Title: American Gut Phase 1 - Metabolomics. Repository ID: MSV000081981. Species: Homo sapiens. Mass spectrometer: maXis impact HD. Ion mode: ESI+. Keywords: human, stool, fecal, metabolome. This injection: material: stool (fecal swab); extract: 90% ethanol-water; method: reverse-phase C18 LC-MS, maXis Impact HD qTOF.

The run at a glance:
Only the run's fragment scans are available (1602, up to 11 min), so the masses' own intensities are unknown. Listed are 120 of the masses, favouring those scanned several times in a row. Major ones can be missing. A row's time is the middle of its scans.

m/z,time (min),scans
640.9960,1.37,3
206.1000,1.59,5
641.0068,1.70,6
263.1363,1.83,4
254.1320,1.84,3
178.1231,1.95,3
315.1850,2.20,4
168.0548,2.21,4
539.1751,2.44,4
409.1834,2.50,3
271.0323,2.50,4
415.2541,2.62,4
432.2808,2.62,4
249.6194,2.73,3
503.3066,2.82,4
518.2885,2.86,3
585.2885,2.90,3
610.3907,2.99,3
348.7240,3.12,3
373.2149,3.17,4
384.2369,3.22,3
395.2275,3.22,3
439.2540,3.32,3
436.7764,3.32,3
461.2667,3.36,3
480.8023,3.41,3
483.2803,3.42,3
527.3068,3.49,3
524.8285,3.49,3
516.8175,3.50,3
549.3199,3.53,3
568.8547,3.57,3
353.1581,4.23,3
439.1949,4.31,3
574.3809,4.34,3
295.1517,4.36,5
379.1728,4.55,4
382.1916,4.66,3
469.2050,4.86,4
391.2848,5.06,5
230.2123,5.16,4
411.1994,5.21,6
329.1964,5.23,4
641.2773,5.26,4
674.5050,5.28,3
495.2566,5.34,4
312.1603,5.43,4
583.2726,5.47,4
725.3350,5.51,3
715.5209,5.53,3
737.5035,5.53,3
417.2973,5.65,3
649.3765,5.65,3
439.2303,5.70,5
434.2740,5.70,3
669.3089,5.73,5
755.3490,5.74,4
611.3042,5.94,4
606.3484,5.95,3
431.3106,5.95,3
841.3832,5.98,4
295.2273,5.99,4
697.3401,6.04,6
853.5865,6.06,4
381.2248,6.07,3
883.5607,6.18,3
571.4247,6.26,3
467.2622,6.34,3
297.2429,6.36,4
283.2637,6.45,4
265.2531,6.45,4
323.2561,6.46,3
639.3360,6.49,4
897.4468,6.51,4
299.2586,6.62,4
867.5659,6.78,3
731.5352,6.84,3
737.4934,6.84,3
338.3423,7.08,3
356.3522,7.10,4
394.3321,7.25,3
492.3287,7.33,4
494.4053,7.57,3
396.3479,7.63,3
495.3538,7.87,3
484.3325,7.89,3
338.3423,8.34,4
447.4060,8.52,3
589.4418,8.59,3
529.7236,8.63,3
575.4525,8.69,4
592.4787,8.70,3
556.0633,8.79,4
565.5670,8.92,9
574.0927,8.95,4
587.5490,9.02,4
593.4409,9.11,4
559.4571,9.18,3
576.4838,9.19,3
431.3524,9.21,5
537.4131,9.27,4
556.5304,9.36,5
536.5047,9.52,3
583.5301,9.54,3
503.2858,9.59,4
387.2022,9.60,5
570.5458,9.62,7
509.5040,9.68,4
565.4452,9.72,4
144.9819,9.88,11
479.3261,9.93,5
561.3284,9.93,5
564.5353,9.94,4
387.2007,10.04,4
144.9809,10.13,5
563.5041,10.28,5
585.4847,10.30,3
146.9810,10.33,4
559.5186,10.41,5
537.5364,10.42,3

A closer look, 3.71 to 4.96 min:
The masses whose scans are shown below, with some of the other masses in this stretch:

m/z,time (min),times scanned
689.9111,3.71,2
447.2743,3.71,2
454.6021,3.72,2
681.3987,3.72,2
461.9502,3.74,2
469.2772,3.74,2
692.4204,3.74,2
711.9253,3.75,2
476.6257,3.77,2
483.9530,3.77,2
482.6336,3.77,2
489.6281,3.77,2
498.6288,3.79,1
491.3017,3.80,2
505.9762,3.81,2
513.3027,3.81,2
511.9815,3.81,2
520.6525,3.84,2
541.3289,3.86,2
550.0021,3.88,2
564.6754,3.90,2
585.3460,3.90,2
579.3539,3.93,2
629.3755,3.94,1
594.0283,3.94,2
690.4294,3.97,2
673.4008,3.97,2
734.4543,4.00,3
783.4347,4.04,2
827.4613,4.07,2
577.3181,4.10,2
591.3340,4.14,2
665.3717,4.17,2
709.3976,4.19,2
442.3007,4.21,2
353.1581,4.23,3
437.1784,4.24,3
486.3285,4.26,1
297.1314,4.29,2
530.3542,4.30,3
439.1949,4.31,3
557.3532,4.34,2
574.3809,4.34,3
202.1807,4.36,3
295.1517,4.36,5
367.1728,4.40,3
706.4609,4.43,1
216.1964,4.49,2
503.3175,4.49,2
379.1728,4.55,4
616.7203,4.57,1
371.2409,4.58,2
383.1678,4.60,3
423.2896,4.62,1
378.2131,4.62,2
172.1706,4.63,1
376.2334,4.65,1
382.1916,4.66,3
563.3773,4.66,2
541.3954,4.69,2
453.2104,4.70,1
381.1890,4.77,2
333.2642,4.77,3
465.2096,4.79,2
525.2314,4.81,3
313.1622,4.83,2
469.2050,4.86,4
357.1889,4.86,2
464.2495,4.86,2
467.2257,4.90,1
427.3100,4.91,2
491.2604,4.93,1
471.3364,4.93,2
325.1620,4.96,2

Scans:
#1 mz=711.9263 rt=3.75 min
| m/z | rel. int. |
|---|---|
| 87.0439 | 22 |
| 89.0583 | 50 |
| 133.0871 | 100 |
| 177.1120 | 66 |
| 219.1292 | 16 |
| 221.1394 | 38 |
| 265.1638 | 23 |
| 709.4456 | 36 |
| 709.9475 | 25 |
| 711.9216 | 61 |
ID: By mass alone: 87.0439 C4H7O2+. No confident formula. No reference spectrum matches.

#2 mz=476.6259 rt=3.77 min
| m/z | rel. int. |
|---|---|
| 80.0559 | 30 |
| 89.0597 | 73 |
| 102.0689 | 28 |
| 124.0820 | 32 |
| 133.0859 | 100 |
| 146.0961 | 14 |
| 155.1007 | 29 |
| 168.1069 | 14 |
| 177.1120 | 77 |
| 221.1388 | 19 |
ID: By mass alone: 146.0961 C10H12N+, 89.0597 C4H9O2+. Possible markers: 89.0597 (polyethylene glycol unit). No confident formula. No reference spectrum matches.

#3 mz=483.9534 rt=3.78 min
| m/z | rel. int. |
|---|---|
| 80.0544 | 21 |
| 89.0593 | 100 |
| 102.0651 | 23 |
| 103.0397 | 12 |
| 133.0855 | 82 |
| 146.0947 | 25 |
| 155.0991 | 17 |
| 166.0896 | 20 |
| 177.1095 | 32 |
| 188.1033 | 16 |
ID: By mass alone: 103.0397 C4H7O3+, 89.0593 C4H9O2+. Possible markers: 89.0593 (polyethylene glycol unit). No confident formula. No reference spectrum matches.

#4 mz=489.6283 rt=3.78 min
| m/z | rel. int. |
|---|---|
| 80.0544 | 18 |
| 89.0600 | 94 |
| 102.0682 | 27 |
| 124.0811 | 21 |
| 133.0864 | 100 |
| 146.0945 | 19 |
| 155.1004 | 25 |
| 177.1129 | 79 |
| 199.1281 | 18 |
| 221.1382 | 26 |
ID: By mass alone: 89.0600 C4H9O2+. Possible markers: 89.0600 (polyethylene glycol unit). No confident formula. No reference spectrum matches.

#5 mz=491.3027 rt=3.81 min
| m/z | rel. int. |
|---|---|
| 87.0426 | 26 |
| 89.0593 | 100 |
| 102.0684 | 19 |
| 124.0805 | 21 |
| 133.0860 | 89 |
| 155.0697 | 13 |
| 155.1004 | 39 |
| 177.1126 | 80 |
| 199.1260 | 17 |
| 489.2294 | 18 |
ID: Ion formula probably C28H43O7+. Another ion of the same compound would help confirm this.
Assigned peaks:
- m/z 155.0697 C8H11O3+

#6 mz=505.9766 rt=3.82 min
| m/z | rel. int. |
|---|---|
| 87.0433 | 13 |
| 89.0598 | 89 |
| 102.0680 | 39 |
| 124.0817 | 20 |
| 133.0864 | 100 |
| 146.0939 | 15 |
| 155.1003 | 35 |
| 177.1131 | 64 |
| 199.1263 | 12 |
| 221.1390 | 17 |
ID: By mass alone: 89.0598 C4H9O2+, 87.0433 C4H7O2+. Possible markers: 89.0598 (polyethylene glycol unit). No confident formula. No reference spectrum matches.

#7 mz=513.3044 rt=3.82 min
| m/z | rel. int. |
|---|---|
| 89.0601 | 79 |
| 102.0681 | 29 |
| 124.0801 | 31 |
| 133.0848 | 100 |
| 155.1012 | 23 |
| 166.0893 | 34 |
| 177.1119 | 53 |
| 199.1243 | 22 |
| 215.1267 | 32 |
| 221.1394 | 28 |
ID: By mass alone: 89.0601 C4H9O2+. Possible markers: 89.0601 (polyethylene glycol unit). No confident formula. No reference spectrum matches.

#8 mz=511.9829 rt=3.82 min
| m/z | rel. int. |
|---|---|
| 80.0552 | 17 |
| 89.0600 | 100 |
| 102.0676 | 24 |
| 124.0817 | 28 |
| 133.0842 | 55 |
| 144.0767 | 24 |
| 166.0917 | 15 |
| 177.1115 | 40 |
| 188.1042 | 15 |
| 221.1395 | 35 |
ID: By mass alone: 144.0767 C5H10N3O2+, 89.0600 C4H9O2+. Possible markers: 89.0600 (polyethylene glycol unit). No confident formula. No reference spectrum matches.

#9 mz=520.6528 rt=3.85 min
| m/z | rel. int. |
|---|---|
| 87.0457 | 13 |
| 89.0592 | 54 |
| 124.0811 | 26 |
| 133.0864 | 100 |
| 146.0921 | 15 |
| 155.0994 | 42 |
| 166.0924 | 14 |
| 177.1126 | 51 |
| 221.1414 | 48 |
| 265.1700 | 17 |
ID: By mass alone: 146.0921 C5H12N3O2+, 89.0592 C4H9O2+. Possible markers: 89.0592 (polyethylene glycol unit). No confident formula. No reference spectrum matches.

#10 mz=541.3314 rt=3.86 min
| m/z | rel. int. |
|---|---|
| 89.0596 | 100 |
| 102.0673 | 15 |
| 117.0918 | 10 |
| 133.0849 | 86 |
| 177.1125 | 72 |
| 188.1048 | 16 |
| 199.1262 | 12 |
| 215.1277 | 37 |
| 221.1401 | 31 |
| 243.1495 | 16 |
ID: By mass alone: 117.0918 C6H13O2+, 89.0596 C4H9O2+. Possible markers: 89.0596 (polyethylene glycol unit). No confident formula. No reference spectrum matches.

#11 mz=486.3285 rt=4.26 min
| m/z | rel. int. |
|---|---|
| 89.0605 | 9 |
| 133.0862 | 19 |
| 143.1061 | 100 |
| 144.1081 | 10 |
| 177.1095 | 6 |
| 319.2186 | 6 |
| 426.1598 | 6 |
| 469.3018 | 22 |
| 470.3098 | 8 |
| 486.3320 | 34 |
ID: Ion C22H48NO10+, likely [M+NH4]+ of C22H44O10; structure open.
Assigned peaks:
- m/z 486.3320 C22H48NO10+ (precursor)
- m/z 469.3018 C22H45O10+
- m/z 143.1061 C8H15O2+
- m/z 89.0605 C4H9O2+
Ranked candidates for C22H44O10 [M+NH4]+:
- CCCCCC(=O)OCCOCCOCCOCCOCCOCCOCCOCCO, p=0.45
- not listed, p=0.55

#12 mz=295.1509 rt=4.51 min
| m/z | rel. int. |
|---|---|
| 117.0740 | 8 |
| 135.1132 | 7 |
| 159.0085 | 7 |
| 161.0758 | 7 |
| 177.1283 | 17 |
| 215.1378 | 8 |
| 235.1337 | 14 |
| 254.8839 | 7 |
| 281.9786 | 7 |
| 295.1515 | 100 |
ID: Ion formula probably C14H24NaO5+. A better scan would help confirm this.

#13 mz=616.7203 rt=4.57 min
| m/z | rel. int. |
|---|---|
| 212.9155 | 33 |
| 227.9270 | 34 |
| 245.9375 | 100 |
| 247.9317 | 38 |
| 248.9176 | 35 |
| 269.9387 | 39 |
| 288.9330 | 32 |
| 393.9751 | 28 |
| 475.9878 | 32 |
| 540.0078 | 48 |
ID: Reads as inorganic or metal-containing ion.

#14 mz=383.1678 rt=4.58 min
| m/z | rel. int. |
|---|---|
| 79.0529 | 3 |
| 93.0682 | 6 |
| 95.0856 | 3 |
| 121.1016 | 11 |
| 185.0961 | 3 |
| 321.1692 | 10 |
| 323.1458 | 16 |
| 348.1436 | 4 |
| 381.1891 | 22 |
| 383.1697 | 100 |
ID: Ion formula probably C17H28NaO8+.

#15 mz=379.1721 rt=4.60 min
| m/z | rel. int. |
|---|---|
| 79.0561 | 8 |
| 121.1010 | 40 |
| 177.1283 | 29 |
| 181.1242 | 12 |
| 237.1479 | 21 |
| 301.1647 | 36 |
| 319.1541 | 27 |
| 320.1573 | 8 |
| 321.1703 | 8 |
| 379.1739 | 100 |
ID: Ion C18H28NaO7+, likely [M+Na]+ of C18H28O7; structure open.
Assigned peaks:
- m/z 379.1739 C18H28NaO7+ (precursor)
- m/z 321.1703 C18H25O5+
- m/z 319.1541 C18H23O5+
- m/z 301.1647 C15H25O6+
- m/z 177.1283 C12H17O+
- m/z 121.1010 C9H13+

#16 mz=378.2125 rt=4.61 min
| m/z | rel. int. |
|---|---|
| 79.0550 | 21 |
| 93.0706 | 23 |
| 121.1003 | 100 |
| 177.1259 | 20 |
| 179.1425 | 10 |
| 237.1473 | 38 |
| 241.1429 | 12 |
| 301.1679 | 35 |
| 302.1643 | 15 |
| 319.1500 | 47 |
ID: Ion C17H32NO8+, likely [M+NH4]+ of C17H28O8; structure open. Likely class: Carboxylic acids and derivatives. A better scan would help confirm this.
Assigned peaks:
- m/z 241.1429 C13H21O4+
- m/z 237.1473 C14H21O3+
- m/z 179.1425 C12H19O+
- m/z 121.1003 C9H13+
- m/z 93.0706 C7H9+
- m/z 79.0550 C6H7+
Ranked candidates for C17H28O8 [M+NH4]+:
- [5-acetyloxy-3,3-bis(2-acetyloxyethyl)pentyl] acetate, CC(=O)OCCC(CCOC(C)=O)(CCOC(C)=O)CCOC(C)=O, p=0.13
- 4,6,8-triacetyloxynonan-2-yl acetate, CC(=O)OC(C)CC(CC(CC(C)OC(C)=O)OC(C)=O)OC(C)=O, p=0.10
- [(2R,3R,4R,5S)-3,4,5-triacetyloxynonan-2-yl] acetate, CCCCC(OC(C)=O)C(OC(C)=O)C(OC(C)=O)C(C)OC(C)=O, p=0.05
- not listed, p=0.72

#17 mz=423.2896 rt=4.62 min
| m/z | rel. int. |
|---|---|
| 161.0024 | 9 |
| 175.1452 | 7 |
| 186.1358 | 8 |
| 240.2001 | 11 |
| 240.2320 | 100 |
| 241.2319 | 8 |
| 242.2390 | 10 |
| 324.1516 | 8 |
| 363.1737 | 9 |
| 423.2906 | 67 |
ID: [M+H]+ of C20H42N2O5S; probably CCCCCCCCCCCC(=O)NCCC[N+](C)(C)CC(O)CS(=O)(=O)[O-] or a near isomer.
Assigned peaks:
- m/z 423.2906 C20H43N2O5S+ (precursor)
- m/z 240.2320 C15H30NO+
- m/z 175.1452 C8H19N2O2+
- m/z 161.0024 C4H5N2O3S+

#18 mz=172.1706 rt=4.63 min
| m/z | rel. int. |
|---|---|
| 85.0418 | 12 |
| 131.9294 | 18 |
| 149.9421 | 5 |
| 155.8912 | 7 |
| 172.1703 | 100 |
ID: Composition C10H22NO+; not identified further. A better scan would help confirm this.

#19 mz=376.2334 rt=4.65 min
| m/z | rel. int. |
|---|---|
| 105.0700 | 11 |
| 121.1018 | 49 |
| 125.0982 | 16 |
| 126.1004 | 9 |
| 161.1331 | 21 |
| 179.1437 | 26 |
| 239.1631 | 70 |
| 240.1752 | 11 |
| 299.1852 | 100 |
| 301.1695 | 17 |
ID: Ion C18H34NO7+, likely [M+NH4]+ of C18H30O7; structure open.
Assigned peaks:
- m/z 299.1852 C16H27O5+
- m/z 240.1752 C17H22N+
- m/z 239.1631 C14H23O3+
- m/z 179.1437 C12H19O+
- m/z 161.1331 C12H17+
- m/z 121.1018 C9H13+
- m/z 105.0700 C8H9+

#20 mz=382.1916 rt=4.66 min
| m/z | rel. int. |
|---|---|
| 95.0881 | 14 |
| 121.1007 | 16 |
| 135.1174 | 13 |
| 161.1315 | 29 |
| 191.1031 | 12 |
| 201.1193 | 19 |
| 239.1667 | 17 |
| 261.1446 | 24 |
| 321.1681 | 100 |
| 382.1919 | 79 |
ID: By mass alone: 135.1174 C10H15+, 121.1007 C9H13+. No confident formula. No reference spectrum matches.

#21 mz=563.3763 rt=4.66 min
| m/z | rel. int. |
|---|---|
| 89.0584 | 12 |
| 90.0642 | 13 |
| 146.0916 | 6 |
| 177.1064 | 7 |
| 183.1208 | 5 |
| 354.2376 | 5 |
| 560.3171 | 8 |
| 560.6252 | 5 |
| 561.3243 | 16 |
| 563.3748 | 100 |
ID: Ion formula probably C27H56NaO10+. Another ion of the same compound would help confirm this.

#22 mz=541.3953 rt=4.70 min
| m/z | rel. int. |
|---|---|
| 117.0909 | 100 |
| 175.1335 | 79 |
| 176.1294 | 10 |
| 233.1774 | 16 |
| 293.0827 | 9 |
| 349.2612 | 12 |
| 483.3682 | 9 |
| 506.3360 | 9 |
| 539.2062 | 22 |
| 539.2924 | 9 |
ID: Likely PPG (9), CC(O)COC(C)COC(C)COC(C)COC(C)COC(C)COC(C)COC(C)COC(C)CO (C27H56O10, [M+H]+). Likely class: Organooxygen compounds.
Assigned peaks:
- m/z 175.1335 C9H19O3+
- m/z 117.0909 C6H13O2+
Ranked candidates for C27H56O10 [M+H]+:
- PPG (9), CC(O)COC(C)COC(C)COC(C)COC(C)COC(C)COC(C)COC(C)COC(C)CO, p=0.83
- not listed, p=0.17

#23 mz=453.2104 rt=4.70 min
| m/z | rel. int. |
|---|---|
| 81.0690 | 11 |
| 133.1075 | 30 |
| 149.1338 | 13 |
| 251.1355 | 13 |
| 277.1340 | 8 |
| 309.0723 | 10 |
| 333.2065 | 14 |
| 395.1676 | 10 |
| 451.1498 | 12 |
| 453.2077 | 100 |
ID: Ion formula probably C21H34NaO9+. A better scan would help confirm this.

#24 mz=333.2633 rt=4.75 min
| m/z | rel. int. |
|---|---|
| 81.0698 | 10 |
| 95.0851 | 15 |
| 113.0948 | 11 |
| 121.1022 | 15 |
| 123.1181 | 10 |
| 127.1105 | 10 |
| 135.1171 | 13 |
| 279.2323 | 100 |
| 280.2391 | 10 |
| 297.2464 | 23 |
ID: Ion C18H37O5+, likely [M+H]+ of C18H36O5; structure open. Likely class: Fatty Acyls.
Assigned peaks:
- m/z 279.2323 C18H31O2+
- m/z 135.1171 C10H15+
- m/z 121.1022 C9H13+
- m/z 95.0851 C7H11+
- m/z 81.0698 C6H9+
Ranked candidates for C18H36O5 [M+H]+:
- 10,11,12-trihydroxyoctadecanoic acid, CCCCCCC(O)C(O)C(O)CCCCCCCCC(=O)O, p=0.09
- 9,11,12-trihydroxyoctadecanoic acid, CCCCCCC(O)C(O)CC(O)CCCCCCCC(=O)O, p=0.04
- 9,10,12-trihydroxyoctadecanoic acid, CCCCCCC(O)CC(O)C(O)CCCCCCCC(=O)O, p=0.04
- Isophloionolic acid, O=C(O)CCCCCCCC(O)C(O)CCCCCCCCO, p=0.03
- not listed, p=0.80

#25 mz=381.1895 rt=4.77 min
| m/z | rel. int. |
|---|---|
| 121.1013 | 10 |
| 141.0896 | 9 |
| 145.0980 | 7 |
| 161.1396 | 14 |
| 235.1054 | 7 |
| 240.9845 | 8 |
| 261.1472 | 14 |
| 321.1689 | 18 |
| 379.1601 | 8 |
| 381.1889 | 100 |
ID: Ion formula probably C18H30NaO7+. A better scan would help confirm this.

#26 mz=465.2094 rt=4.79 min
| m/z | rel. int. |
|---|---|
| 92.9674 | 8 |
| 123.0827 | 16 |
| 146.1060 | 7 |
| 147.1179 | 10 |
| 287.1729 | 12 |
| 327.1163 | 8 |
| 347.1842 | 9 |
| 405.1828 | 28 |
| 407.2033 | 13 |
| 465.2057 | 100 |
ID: By mass alone: 147.1179 C11H15+. No confident formula. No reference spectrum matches.

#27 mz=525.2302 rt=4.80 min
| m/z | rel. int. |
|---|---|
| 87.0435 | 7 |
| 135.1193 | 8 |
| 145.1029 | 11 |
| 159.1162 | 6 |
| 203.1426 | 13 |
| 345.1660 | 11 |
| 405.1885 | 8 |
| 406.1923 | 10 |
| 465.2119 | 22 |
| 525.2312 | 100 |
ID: Ion formula probably C24H38NaO11+.
Assigned peaks:
- m/z 525.2312 C24H38NaO11+ (precursor)
- m/z 405.1885 C20H30NaO7+
- m/z 345.1660 C18H26NaO5+
- m/z 203.1426 C14H19O+
- m/z 159.1162 C12H15+
- m/z 87.0435 C4H7O2+

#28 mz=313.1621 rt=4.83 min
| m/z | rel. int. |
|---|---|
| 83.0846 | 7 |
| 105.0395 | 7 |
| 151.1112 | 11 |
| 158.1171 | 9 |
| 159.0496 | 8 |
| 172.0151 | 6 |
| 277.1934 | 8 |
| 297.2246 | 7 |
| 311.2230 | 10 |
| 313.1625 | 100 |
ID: Ion formula probably C14H26NaO6+. Another ion of the same compound would help confirm this.

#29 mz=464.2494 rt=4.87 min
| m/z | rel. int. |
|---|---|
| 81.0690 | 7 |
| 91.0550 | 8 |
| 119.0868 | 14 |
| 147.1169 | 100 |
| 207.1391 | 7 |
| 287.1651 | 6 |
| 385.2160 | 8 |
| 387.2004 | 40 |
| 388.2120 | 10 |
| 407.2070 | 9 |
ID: Ion formula probably C21H38NO10+.
Assigned peaks:
- m/z 388.2120 C19H32O8+•
- m/z 387.2004 C19H31O8+
- m/z 287.1651 C18H23O3+
- m/z 207.1391 C13H19O2+
- m/z 147.1169 C11H15+
- m/z 91.0550 C7H7+
- m/z 81.0690 C6H9+

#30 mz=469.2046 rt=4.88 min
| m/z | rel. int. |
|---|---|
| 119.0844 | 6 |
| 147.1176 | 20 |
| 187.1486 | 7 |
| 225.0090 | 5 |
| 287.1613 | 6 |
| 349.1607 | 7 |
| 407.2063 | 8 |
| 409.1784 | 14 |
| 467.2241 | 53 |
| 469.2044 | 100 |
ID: Ion formula probably C21H34NaO10+. A better scan would help confirm this.

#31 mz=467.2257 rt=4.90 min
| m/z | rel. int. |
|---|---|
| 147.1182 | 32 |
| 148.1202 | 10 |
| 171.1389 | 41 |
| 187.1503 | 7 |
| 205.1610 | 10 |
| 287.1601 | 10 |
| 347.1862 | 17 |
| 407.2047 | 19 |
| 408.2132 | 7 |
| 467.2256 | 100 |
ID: Ion formula probably C22H36NaO9+. A better scan would help confirm this.
Assigned peaks:
- m/z 467.2256 C22H36NaO9+ (precursor)
- m/z 407.2047 C20H32NaO7+
- m/z 347.1862 C20H27O5+
- m/z 171.1389 C10H19O2+

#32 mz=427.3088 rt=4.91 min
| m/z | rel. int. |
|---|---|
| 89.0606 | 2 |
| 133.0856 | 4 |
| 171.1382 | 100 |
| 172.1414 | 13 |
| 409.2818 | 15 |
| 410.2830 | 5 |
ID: Candidate ion formulas, none certain: C25H39N4O2+, score 0.21; C22H43N4O2S+, score 0.19. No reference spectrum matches.

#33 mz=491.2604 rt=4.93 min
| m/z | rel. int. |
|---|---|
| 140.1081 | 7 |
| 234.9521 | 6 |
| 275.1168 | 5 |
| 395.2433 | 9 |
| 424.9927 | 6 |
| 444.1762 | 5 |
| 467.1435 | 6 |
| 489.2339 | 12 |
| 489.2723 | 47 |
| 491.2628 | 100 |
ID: Ion formula probably C25H40NaO8+. A better scan would help confirm this.

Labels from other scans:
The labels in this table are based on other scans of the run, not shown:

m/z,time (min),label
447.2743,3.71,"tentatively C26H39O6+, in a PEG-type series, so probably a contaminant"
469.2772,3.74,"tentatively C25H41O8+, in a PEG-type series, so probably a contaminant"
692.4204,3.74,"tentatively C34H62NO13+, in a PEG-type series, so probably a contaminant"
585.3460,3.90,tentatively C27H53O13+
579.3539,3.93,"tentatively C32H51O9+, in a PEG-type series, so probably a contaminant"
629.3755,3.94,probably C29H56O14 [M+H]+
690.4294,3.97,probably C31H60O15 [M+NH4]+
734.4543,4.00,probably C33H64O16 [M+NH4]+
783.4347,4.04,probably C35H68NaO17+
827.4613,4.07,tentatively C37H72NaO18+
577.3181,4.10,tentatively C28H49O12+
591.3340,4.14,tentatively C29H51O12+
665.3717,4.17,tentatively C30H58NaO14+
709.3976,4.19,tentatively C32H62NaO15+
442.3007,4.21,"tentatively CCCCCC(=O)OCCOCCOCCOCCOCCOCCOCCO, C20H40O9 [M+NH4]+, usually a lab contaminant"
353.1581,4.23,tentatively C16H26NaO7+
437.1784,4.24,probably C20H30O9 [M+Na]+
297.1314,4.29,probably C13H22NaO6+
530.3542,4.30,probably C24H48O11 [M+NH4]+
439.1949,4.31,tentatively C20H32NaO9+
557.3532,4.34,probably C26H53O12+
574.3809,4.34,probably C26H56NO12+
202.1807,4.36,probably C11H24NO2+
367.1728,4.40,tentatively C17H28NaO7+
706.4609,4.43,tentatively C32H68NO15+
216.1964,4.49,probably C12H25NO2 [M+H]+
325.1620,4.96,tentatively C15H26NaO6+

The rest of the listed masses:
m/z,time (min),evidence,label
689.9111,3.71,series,"probably a PEG-type polymer or detergent, one of a series with steps of C2H4O"
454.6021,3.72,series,"probably a PEG-type polymer or detergent, one of a series with steps of C2H4O"
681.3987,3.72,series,"probably a PEG-type polymer or detergent, one of a series with steps of C2H4O"
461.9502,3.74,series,"probably a PEG-type polymer or detergent, one of a series with steps of C2H4O"
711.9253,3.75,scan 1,unlabelled
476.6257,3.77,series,"probably a PEG-type polymer or detergent, one of a series with steps of C2H4O"
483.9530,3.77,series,"probably a PEG-type polymer or detergent, one of a series with steps of C2H4O"
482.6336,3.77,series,"probably a PEG-type polymer or detergent, one of a series with steps of C2H4O"
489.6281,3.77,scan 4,unlabelled
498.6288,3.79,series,"probably a PEG-type polymer or detergent, one of a series with steps of C2H4O"
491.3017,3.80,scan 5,"tentatively C28H43O7+, in a PEG-type series, so probably a contaminant"
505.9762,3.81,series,"probably a PEG-type polymer or detergent, one of a series with steps of C2H4O"
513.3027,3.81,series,"probably a PEG-type polymer or detergent, one of a series with steps of C2H4O"
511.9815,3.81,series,"probably a PEG-type polymer or detergent, one of a series with steps of C2H4O"
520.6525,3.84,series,"probably a PEG-type polymer or detergent, one of a series with steps of C2H4O"
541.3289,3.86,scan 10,unlabelled
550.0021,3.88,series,"probably a PEG-type polymer or detergent, one of a series with steps of C2H4O"
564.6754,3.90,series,"probably a PEG-type polymer or detergent, one of a series with steps of C2H4O"
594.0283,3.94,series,"probably a PEG-type polymer or detergent, one of a series with steps of C2H4O"
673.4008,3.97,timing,probably [M+H]+ of the molecule that gives 690.4294 (C31H60O15)
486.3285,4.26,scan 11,probably C22H44O10 [M+NH4]+
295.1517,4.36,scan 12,tentatively C14H24NaO5+
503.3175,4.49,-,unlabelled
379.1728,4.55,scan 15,probably C18H28O7 [M+Na]+
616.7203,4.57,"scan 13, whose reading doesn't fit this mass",unlabelled
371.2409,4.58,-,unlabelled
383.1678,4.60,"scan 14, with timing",probably [M+Na]+ of the molecule that gives 378.2131 (C17H28O8)
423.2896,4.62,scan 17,"likely CCCCCCCCCCCC(=O)NCCC[N+](C)(C)CC(O)CS(=O)(=O)[O-] or an isomer, C20H42N2O5S [M+H]+, usually a lab contaminant"
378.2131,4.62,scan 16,probably C17H28O8 [M+NH4]+
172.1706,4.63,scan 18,probably C10H22NO+
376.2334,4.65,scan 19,probably C18H30O7 [M+NH4]+
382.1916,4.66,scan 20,unlabelled
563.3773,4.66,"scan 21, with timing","probably [M+Na]+ of the molecule that gives 541.3954 (likely PPG (9)), usually a lab contaminant"
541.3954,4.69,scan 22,"likely PPG (9), C27H56O10 [M+H]+, usually a lab contaminant"
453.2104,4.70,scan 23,tentatively C21H34NaO9+
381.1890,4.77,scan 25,tentatively C18H30NaO7+
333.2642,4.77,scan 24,probably C18H36O5 [M+H]+
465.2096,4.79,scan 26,unlabelled
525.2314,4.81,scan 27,tentatively C24H38NaO11+
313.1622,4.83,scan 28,tentatively C14H26NaO6+
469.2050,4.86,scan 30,tentatively C21H34NaO10+
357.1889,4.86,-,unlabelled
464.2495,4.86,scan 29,tentatively C21H38NO10+
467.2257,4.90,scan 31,tentatively C22H36NaO9+
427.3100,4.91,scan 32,unlabelled
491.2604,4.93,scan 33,tentatively C25H40NaO8+
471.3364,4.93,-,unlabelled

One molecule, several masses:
- At 3.97 min, 2 masses probably come from one molecule, C31H60O15: 690.4294 [M+NH4]+ and 673.4008 [M+H]+.
- At 4.62 min, 2 masses probably come from one molecule, C17H28O8: 378.2131 [M+NH4]+ and 383.1678 [M+Na]+.
- At 4.69 min, 2 masses probably come from one molecule, likely PPG (9) (C27H56O10), usually a lab contaminant: 541.3954 [M+H]+ and 563.3773 [M+Na]+.